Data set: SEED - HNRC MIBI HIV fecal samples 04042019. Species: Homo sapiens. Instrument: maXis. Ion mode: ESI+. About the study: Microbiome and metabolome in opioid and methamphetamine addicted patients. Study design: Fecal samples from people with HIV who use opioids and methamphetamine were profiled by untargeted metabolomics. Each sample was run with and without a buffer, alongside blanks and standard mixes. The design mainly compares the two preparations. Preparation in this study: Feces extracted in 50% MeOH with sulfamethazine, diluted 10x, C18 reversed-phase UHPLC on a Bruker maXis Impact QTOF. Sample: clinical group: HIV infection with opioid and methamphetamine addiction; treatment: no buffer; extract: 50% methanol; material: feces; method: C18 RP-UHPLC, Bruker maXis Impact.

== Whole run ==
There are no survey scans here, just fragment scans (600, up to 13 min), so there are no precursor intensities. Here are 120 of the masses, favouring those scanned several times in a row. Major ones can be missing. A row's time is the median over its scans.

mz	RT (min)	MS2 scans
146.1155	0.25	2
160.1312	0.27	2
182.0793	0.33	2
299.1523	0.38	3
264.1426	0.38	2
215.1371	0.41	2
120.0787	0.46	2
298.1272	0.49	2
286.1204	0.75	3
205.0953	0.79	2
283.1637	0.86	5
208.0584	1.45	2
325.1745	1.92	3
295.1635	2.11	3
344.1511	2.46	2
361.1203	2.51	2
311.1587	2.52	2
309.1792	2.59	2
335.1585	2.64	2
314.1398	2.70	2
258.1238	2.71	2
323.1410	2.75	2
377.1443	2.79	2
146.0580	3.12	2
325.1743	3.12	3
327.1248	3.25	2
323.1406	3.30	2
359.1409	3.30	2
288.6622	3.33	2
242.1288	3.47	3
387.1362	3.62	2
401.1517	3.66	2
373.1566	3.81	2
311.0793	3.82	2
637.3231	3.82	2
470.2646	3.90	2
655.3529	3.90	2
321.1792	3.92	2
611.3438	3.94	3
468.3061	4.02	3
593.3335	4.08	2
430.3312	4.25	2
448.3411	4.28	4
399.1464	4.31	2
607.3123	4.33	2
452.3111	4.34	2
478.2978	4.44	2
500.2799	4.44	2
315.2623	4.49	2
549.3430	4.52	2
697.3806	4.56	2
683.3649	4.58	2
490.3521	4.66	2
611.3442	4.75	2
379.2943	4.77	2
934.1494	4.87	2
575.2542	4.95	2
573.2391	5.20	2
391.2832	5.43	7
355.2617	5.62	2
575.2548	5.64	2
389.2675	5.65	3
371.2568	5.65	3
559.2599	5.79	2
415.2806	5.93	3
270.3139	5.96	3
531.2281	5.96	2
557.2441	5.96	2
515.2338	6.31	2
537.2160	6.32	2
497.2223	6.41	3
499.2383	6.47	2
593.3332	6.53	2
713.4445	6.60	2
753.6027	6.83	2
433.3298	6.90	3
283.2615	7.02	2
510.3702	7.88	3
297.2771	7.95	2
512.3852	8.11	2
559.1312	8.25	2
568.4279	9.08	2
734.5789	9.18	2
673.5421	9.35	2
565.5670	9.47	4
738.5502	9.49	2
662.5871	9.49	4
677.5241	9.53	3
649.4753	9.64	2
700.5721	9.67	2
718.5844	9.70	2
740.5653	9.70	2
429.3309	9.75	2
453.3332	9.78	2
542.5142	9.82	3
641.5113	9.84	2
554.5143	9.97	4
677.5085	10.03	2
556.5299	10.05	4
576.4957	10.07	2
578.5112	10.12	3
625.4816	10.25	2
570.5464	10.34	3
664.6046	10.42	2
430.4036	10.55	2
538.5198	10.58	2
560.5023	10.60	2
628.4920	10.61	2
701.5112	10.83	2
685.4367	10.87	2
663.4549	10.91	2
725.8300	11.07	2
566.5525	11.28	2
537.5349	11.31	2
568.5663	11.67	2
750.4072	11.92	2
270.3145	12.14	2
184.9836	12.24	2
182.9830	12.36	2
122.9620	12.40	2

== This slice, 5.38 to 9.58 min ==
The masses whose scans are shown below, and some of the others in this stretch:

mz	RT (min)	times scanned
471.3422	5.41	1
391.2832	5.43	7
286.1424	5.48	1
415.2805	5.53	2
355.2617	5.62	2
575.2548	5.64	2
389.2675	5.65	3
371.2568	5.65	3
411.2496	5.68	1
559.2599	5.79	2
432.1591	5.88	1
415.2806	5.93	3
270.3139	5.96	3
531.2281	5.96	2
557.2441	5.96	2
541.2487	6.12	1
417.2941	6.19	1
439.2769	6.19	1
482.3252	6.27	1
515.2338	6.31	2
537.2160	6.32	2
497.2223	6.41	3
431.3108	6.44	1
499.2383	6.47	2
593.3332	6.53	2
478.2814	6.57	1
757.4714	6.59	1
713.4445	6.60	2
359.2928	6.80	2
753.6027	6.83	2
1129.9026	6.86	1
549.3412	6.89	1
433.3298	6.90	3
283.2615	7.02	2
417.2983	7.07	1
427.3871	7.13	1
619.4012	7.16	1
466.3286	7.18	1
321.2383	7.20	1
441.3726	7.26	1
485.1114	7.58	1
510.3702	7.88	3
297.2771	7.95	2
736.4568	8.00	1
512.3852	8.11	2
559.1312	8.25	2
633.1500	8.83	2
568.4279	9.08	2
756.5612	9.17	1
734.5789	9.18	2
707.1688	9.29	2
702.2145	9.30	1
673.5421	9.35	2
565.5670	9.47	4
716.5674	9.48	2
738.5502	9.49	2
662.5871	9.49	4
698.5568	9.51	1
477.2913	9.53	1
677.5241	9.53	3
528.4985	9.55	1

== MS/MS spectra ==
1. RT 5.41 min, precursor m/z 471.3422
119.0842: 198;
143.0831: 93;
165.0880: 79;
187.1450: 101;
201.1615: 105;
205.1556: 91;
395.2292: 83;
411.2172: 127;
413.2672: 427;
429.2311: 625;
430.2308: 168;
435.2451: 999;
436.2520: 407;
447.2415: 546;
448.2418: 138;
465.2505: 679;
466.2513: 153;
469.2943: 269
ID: Formula: undetermined. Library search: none.

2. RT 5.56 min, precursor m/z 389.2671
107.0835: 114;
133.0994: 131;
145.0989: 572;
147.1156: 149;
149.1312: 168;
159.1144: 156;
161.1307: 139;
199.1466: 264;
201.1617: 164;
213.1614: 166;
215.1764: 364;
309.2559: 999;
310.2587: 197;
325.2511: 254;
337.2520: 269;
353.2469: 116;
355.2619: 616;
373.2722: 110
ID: Level 3: related to the [M+H]+ ion of 12-Ketolithocholic acid, CC(CCC(=O)O)C1CCC2C3CCC4CC(O)CCC4(C)C3CC(=O)C12C, with -H2 (-2.0157 Da). That gives C24H36O4 ([M+H]+). Most simply two fewer hydrogens (one more ring or double bond), position undetermined. Treat the relationship as a lead only.
Assigned peaks:
- 353.2469: C24H33O2+ loss of 2 H2O
- 325.2511: C23H33O+ loss of CH2O2 + H2O
- 309.2559: C23H33+ loss of CH4O4
- 215.1764: C16H23+
- 213.1614: C16H21+
- 201.1617: C15H21+
- 199.1466: C15H19+
- 161.1307: C12H17+
- 159.1144: C12H15+
- 149.1312: C11H17+
- 147.1156: C11H15+
- 145.0989: C11H13+
- 133.0994: C10H13+
- 107.0835: C8H11+

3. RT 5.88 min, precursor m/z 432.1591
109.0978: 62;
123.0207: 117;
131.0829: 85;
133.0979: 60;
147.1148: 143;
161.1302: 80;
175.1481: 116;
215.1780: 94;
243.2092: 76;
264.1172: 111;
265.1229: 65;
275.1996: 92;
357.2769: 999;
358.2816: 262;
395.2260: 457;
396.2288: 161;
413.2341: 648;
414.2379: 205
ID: Formula: undetermined. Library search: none.

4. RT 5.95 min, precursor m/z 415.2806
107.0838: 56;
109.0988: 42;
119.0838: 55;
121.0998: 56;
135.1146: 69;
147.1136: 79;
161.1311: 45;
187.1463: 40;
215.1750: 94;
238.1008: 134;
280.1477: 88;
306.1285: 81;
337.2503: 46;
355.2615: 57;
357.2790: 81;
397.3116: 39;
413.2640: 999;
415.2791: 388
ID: The ion is C24H40NaO4+. A better scan would help confirm this.

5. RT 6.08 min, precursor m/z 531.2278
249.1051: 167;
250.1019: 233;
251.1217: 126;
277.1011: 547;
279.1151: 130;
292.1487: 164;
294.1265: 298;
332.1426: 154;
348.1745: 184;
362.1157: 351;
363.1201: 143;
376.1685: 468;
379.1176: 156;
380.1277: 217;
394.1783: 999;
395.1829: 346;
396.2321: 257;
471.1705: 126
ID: Formula candidates: C32H32N2NaO4+, score 0.24. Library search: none.

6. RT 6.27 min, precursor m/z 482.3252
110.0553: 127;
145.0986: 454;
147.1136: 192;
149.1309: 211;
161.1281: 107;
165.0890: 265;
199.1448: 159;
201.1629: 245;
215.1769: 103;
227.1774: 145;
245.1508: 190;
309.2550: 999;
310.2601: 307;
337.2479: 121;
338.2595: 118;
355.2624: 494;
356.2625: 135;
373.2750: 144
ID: Ion C30H44NO4+, likely [M+H]+ of C30H43NO4; structure open. Confidence 0.73.
Assigned peaks:
- 355.2624: C24H35O2+
- 337.2479: C24H33O+
- 309.2550: C23H33+
- 245.1508: C16H21O2+
- 227.1774: C17H23+
- 215.1769: C16H23+
- 201.1629: C15H21+
- 199.1448: C15H19+
- 165.0890: C10H13O2+
- 149.1309: C11H17+
- 147.1136: C11H15+
- 145.0986: C11H13+
Structure candidates for C30H43NO4 [M+H]+, most likely first:
- CC(CCC(=O)Nc1ccccc1O)C1CCC2C3CCC4CC(O)CCC4(C)C3CC(=O)C12C (in silico), p=0.07
- CC(CCC(=O)Nc1ccc(O)cc1)C1CCC2C3CCC4CC(O)CCC4(C)C3CC(=O)C12C (in silico), p=0.06
- not listed, p=0.87

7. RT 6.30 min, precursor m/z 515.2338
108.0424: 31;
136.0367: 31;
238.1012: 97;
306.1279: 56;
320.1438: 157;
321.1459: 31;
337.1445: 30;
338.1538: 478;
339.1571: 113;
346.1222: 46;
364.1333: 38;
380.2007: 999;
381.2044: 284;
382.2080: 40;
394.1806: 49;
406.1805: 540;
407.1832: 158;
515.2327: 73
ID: Ion C31H32FN2O4+, likely [M+H]+ of C31H31FN2O4; structure open. Confidence 0.84.
Assigned peaks:
- 515.2327: C31H32FN2O4+ precursor
- 346.1222: C22H17FNO2+
- 238.1012: C16H13FN+
Structure candidates for C31H31FN2O4 [M+H]+, most likely first:
- CC(C)c1c(C(=O)Nc2ccc(O)cc2)c(-c2ccccc2)c(-c2ccc(F)cc2)n1CCCCC(=O)O (in silico), p=0.16
- not listed, p=0.84

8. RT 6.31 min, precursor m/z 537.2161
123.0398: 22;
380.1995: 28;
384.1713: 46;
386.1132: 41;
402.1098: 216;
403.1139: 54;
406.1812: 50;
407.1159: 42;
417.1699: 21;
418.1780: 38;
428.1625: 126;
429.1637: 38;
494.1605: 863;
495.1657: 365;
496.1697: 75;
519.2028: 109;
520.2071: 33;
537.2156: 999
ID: Comes out with scan 7, and the two masses fit one molecule, C31H31FN2O4, as [M+H]+ there and [M+Na]+ here. That would make the ion C31H31FN2NaO4+.
Assigned peaks:
- 537.2156: C31H31FN2NaO4+ precursor
- 519.2028: C31H29FN2NaO3+ loss of H2O

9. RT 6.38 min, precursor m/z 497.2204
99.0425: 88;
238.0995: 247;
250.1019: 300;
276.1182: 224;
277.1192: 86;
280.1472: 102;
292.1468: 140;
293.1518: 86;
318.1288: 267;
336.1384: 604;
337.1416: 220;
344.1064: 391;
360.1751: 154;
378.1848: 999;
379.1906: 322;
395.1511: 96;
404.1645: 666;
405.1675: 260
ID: Ion C31H30FN2O3+, likely [M+H]+ of C31H29FN2O3; structure open. Confidence 0.87. Class: Pyrroles.
Assigned peaks:
- 344.1064: C22H15FNO2+
- 318.1288: C21H17FNO+
- 292.1468: C20H19FN+
- 280.1472: C19H19FN+
- 276.1182: C19H15FN+
- 250.1019: C17H13FN+
- 238.0995: C16H13FN+
- 99.0425: C5H7O2+

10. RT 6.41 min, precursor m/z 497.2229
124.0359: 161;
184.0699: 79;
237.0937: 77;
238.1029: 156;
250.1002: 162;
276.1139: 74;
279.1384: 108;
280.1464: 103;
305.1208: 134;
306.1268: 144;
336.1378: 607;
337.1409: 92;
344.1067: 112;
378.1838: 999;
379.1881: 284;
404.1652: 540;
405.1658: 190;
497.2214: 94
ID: Ion C31H30FN2O3+, likely [M+H]+ of C31H29FN2O3; structure open. Confidence 0.88. Class: Pyrroles.
Assigned peaks:
- 497.2214: C31H30FN2O3+ precursor
- 344.1067: C22H15FNO2+
- 280.1464: C19H19FN+
- 276.1139: C19H15FN+
- 250.1002: C17H13FN+
- 238.1029: C16H13FN+

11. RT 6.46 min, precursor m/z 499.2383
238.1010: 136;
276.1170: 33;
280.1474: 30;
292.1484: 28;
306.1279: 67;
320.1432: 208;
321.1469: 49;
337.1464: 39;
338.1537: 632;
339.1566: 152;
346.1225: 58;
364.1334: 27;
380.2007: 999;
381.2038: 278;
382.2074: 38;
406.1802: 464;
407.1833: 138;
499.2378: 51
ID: Tentatively CC(C)c1c(C(=O)Nc2ccccc2)c(-c2ccccc2)c(-c2ccc(F)cc2)n1CCCCC(=O)O (C31H31FN2O3, [M+H]+). Confidence 0.68. Class: Pyrroles. A better scan would help confirm this.
Assigned peaks:
- 499.2378: C31H32FN2O3+ precursor
- 346.1225: C22H17FNO2+
- 238.1010: C16H13FN+
Structure candidates for C31H31FN2O3 [M+H]+, most likely first:
- CC(C)c1c(C(=O)Nc2ccccc2)c(-c2ccccc2)c(-c2ccc(F)cc2)n1CCCCC(=O)O, p=0.68
- not listed, p=0.32

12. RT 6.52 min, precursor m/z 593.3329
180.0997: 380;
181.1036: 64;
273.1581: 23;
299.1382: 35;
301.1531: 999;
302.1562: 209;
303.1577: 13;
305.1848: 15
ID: The ion is C33H45N4O6+. Confidence 0.97. Class: Tetrapyrroles and derivatives. A better scan would help confirm this.
Assigned peaks:
- 180.0997: C10H14NO2+

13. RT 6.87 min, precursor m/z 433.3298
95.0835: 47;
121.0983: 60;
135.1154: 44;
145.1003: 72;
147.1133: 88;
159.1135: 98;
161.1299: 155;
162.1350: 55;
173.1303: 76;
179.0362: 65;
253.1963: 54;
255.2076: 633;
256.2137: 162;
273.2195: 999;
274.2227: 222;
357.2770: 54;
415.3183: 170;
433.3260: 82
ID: [M+H]+ of C27H44O4; a weak lead is Barbourgenin, CC1C2C(CC3C4CCC5CC(O)CCC5(C)C4CCC32C)OC12CCC(CO)CO2 or something close to it. Confidence 0.50.
Assigned peaks:
- 433.3260: C27H45O4+ precursor
- 415.3183: C27H43O3+ loss of H2O
- 357.2770: C24H37O2+ loss of C3H8O2
- 273.2195: C19H29O+
- 255.2076: C19H27+
- 173.1303: C13H17+
- 161.1299: C12H17+
- 159.1135: C12H15+
- 145.1003: C11H13+
- 135.1154: C10H15+
- 121.0983: C9H13+
- 95.0835: C7H11+

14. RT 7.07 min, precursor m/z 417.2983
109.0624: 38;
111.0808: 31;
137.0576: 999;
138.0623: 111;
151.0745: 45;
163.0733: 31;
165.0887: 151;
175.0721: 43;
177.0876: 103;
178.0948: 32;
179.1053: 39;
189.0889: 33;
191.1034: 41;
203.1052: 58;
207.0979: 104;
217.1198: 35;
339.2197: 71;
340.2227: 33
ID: Ion C26H41O4+, likely [M+H]+ of C26H40O4; structure open. A better scan would help confirm this. Confidence 0.72.
Assigned peaks:
- 207.0979: C12H15O3+
- 203.1052: C13H15O2+
- 191.1034: C12H15O2+
- 177.0876: C11H13O2+
- 175.0721: C11H11O2+
- 165.0887: C10H13O2+
- 151.0745: C9H11O2+
- 137.0576: C8H9O2+

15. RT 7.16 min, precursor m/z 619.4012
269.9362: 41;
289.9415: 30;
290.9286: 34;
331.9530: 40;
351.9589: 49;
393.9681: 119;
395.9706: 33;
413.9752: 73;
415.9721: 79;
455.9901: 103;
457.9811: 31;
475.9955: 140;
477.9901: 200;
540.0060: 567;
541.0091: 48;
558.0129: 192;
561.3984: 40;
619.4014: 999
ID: Best ion formula, uncertain: C30H60NaO11+. Some main peaks are unassigned, so the spectrum may be mixed.

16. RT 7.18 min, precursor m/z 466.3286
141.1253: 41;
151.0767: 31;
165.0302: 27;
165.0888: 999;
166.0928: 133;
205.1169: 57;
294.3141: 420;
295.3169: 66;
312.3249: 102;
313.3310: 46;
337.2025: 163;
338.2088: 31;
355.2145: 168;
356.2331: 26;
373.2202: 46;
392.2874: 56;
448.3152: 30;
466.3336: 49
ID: Best ion formula, uncertain: C28H45NNaO3+. Another ion of the same compound would help confirm this. Confidence 0.61.
Assigned peaks:
- 312.3249: C20H42NO+
- 294.3141: C20H40N+
- 205.1169: C11H18NaO2+
- 141.1253: C9H17O+

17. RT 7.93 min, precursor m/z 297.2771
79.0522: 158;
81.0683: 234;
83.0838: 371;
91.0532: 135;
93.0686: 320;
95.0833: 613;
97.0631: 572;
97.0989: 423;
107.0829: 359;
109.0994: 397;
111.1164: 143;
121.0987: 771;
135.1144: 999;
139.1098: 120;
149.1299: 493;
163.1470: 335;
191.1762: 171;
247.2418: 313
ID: Ion C19H37O2+, likely [M+H]+ of C19H36O2; structure open. Confidence 0.83. Class: Fatty Acyls.
Assigned peaks:
- 247.2418: C18H31+
- 163.1470: C12H19+
- 149.1299: C11H17+
- 139.1098: C9H15O+
- 135.1144: C10H15+
- 121.0987: C9H13+
- 111.1164: C8H15+
- 109.0994: C8H13+
- 107.0829: C8H11+
- 97.0989: C7H13+
- 97.0631: C6H9O+
- 95.0833: C7H11+
- 93.0686: C7H9+
- 91.0532: C7H7+
- 83.0838: C6H11+
- 81.0683: C6H9+
- 79.0522: C6H7+

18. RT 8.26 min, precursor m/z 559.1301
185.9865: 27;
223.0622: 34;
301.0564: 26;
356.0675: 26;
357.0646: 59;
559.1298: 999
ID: Likely siloxane background ion. A better scan would help confirm this. Confidence 0.93.

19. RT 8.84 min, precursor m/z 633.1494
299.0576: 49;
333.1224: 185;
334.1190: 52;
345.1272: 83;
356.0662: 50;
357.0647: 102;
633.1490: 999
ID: Likely siloxane background ion. A better scan would help confirm this. Confidence 0.93.

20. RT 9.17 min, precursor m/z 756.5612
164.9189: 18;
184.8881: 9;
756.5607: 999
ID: Best ion formula, uncertain: C40H79NNaO10+. A better scan would help confirm this.

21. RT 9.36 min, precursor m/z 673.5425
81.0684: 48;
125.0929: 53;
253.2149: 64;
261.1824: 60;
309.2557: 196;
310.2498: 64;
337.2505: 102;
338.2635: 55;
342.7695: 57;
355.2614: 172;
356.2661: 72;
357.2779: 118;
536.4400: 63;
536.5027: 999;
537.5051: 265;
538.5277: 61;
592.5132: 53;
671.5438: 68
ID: Best ion formula, uncertain: C42H73O6+. A better scan would help confirm this.

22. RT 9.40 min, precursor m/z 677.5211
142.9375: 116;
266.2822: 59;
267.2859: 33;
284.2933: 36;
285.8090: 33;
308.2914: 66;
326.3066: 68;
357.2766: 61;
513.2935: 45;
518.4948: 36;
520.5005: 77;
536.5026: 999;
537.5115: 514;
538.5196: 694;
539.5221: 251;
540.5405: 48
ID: Ion C36H74N2O7P+, likely [M+H]+ of C36H73N2O7P; structure open. Confidence 0.75.
Assigned peaks:
- 357.2766: C24H37O2+
- 308.2914: C20H38NO+
- 266.2822: C18H36N+

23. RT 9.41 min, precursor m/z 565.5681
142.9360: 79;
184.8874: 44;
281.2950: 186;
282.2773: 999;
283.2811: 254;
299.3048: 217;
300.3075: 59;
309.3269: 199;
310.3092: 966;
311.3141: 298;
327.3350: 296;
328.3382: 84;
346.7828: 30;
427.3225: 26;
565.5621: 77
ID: [M+H]+ of C36H72N2O2; probably N-[2-(hexadecanoylamino)ethyl]octadecanamide, CCCCCCCCCCCCCCCCCC(=O)NCCNC(=O)CCCCCCCCCCCCCCC or a near isomer. Confidence 0.73. Class: Fatty Acyls.
Assigned peaks:
- 565.5621: C36H73N2O2+ precursor
- 327.3350: C20H43N2O+
- 310.3092: C20H40NO+
- 299.3048: C18H39N2O+
- 282.2773: C18H36NO+
- 281.2950: C18H37N2+

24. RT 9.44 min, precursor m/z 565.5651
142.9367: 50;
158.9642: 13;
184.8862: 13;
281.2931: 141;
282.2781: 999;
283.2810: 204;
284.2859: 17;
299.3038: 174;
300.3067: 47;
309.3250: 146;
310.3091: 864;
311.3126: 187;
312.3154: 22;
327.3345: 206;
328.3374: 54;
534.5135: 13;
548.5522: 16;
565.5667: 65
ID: [M+H]+ of C36H72N2O2; probably N-[2-(hexadecanoylamino)ethyl]octadecanamide, CCCCCCCCCCCCCCCCCC(=O)NCCNC(=O)CCCCCCCCCCCCCCC or a near isomer. Confidence 0.73.
Assigned peaks:
- 565.5667: C36H73N2O2+ precursor
- 327.3345: C20H43N2O+
- 310.3091: C20H40NO+
- 309.3250: C20H41N2+
- 299.3038: C18H39N2O+
- 282.2781: C18H36NO+
- 281.2931: C18H37N2+

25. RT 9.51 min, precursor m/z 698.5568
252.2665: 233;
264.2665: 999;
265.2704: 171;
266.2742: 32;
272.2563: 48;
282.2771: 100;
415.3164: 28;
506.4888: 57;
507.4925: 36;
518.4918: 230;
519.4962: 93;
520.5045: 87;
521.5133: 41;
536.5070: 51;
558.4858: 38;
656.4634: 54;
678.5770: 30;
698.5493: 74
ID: Fragments are those of a hexosylceramide. Mass fits HexCer 18:1;O2/16:1, C40H75NO8, as [M+H]+.
Assigned peaks:
- 698.5493: C40H76NO8+ precursor
- 520.5045: C34H66NO2+
- 518.4918: C34H64NO2+
- 506.4888: C33H64NO2+
- 282.2771: C18H36NO+
- 272.2563: C16H34NO2+
- 264.2665: C18H34N+
- 252.2665: C17H34N+

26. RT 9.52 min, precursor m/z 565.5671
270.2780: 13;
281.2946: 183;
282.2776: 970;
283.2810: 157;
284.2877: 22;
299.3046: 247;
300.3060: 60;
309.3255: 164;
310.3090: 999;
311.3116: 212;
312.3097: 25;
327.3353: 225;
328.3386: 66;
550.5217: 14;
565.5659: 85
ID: [M+H]+ of C36H72N2O2; a weak lead is N-[2-(hexadecanoylamino)ethyl]octadecanamide, CCCCCCCCCCCCCCCCCC(=O)NCCNC(=O)CCCCCCCCCCCCCCC or something close to it. A better scan would help confirm this. Confidence 0.68.
Assigned peaks:
- 565.5659: C36H73N2O2+ precursor
- 327.3353: C20H43N2O+
- 310.3090: C20H40NO+
- 309.3255: C20H41N2+
- 299.3046: C18H39N2O+
- 282.2776: C18H36NO+
- 281.2946: C18H37N2+

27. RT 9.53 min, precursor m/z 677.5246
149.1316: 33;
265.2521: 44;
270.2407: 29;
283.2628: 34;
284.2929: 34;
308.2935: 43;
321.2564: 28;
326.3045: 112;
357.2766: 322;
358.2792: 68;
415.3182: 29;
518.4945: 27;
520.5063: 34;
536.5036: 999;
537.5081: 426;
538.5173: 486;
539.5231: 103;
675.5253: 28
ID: Tentatively the lipid PE-Cer 34:1;O3 (C36H73N2O7P, [M+H]+). Confidence 0.59.
Assigned peaks:
- 538.5173: C34H68NO3+
- 357.2766: C24H37O2+
- 326.3045: C20H40NO2+
- 308.2935: C20H38NO+
- 265.2521: C18H33O+

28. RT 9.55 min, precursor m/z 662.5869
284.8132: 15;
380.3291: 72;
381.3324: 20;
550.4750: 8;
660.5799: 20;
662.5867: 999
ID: Formula candidates: C45H76NO2+, score 0.19. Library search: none.

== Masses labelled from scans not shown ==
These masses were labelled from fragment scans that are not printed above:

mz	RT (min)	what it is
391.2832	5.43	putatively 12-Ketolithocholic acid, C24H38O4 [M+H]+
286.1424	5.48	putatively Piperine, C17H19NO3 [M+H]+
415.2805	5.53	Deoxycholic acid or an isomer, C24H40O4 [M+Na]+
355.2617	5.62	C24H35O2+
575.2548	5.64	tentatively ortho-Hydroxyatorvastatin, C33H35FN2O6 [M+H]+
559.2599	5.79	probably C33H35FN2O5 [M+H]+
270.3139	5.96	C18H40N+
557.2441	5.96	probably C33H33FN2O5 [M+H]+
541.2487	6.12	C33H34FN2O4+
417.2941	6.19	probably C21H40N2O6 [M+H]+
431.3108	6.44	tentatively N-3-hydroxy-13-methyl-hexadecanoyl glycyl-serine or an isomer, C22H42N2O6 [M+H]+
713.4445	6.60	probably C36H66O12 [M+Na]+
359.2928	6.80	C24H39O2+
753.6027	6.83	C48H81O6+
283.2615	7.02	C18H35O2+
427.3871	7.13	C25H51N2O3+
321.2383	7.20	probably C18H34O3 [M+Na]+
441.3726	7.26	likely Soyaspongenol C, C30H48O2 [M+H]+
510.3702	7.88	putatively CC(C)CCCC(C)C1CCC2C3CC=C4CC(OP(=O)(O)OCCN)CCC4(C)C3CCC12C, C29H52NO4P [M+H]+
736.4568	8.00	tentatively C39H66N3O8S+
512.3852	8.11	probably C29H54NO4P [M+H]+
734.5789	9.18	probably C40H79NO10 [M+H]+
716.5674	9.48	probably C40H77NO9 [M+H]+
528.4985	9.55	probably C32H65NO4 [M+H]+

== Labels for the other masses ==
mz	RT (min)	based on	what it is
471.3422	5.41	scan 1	unknown
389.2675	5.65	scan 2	probably C24H36O4 [M+H]+
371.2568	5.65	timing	probably [M+H-H2O]+ of the molecule that gives 389.2675 (C24H36O4)
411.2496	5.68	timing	probably [M+Na]+ of the molecule that gives 389.2675 (C24H36O4)
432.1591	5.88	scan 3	unknown
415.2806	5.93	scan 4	probably C24H40NaO4+
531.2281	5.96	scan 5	unknown
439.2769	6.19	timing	probably [M+Na]+ of the molecule that gives 417.2941 (C21H40N2O6)
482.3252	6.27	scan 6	probably C30H43NO4 [M+H]+
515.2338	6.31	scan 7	probably C31H31FN2O4 [M+H]+
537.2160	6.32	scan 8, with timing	probably [M+Na]+ of the molecule that gives 515.2338 (C31H31FN2O4)
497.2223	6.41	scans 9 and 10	probably C31H29FN2O3 [M+H]+
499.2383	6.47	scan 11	tentatively CC(C)c1c(C(=O)Nc2ccccc2)c(-c2ccccc2)c(-c2ccc(F)cc2)n1CCCCC(=O)O, C31H31FN2O3 [M+H]+
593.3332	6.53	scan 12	probably C33H45N4O6+
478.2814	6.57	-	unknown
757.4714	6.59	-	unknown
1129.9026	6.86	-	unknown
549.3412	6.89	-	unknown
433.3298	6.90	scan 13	tentatively Barbourgenin or an isomer, C27H44O4 [M+H]+
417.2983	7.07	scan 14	probably C26H40O4 [M+H]+
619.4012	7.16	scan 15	tentatively C30H60NaO11+ (the spectrum may be mixed)
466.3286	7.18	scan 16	tentatively C28H45NNaO3+
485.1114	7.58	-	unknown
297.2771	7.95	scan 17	probably C19H36O2 [M+H]+
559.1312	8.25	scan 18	probably a siloxane background ion
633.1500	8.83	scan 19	probably a siloxane background ion
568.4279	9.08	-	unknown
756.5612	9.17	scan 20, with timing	probably [M+Na]+ of the molecule that gives 734.5789 (C40H79NO10)
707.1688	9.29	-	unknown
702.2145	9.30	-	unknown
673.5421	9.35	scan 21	tentatively C42H73O6+
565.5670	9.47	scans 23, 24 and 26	likely N-[2-(hexadecanoylamino)ethyl]octadecanamide or an isomer, C36H72N2O2 [M+H]+, usually a lab contaminant
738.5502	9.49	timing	probably [M+Na]+ of the molecule that gives 716.5674 (C40H77NO9)
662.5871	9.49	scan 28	unknown
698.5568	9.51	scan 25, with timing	HexCer 18:1;O2/16:1, C40H75NO8 [M+H]+, though it may just be [M+H-H2O]+ of the molecule that gives 716.5674 (C40H77NO9)
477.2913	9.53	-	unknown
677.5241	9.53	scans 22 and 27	tentatively PE-Cer 34:1;O3, C36H73N2O7P [M+H]+

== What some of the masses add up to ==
- At 5.65 min, 3 masses probably come from one molecule, C24H36O4: 389.2675 [M+H]+, 411.2496 [M+Na]+ and 371.2568 [M+H-H2O]+.
- At 6.19 min, 2 masses probably come from one molecule, C21H40N2O6: 417.2941 [M+H]+ and 439.2769 [M+Na]+.
- At 6.31 min, 2 masses probably come from one molecule, C31H31FN2O4: 515.2338 [M+H]+ and 537.2160 [M+Na]+.
- At 9.18 min, 2 masses probably come from one molecule, C40H79NO10: 734.5789 [M+H]+ and 756.5612 [M+Na]+.
- At 9.48 min, 2 masses probably come from one molecule, C40H77NO9: 716.5674 [M+H]+ and 738.5502 [M+Na]+.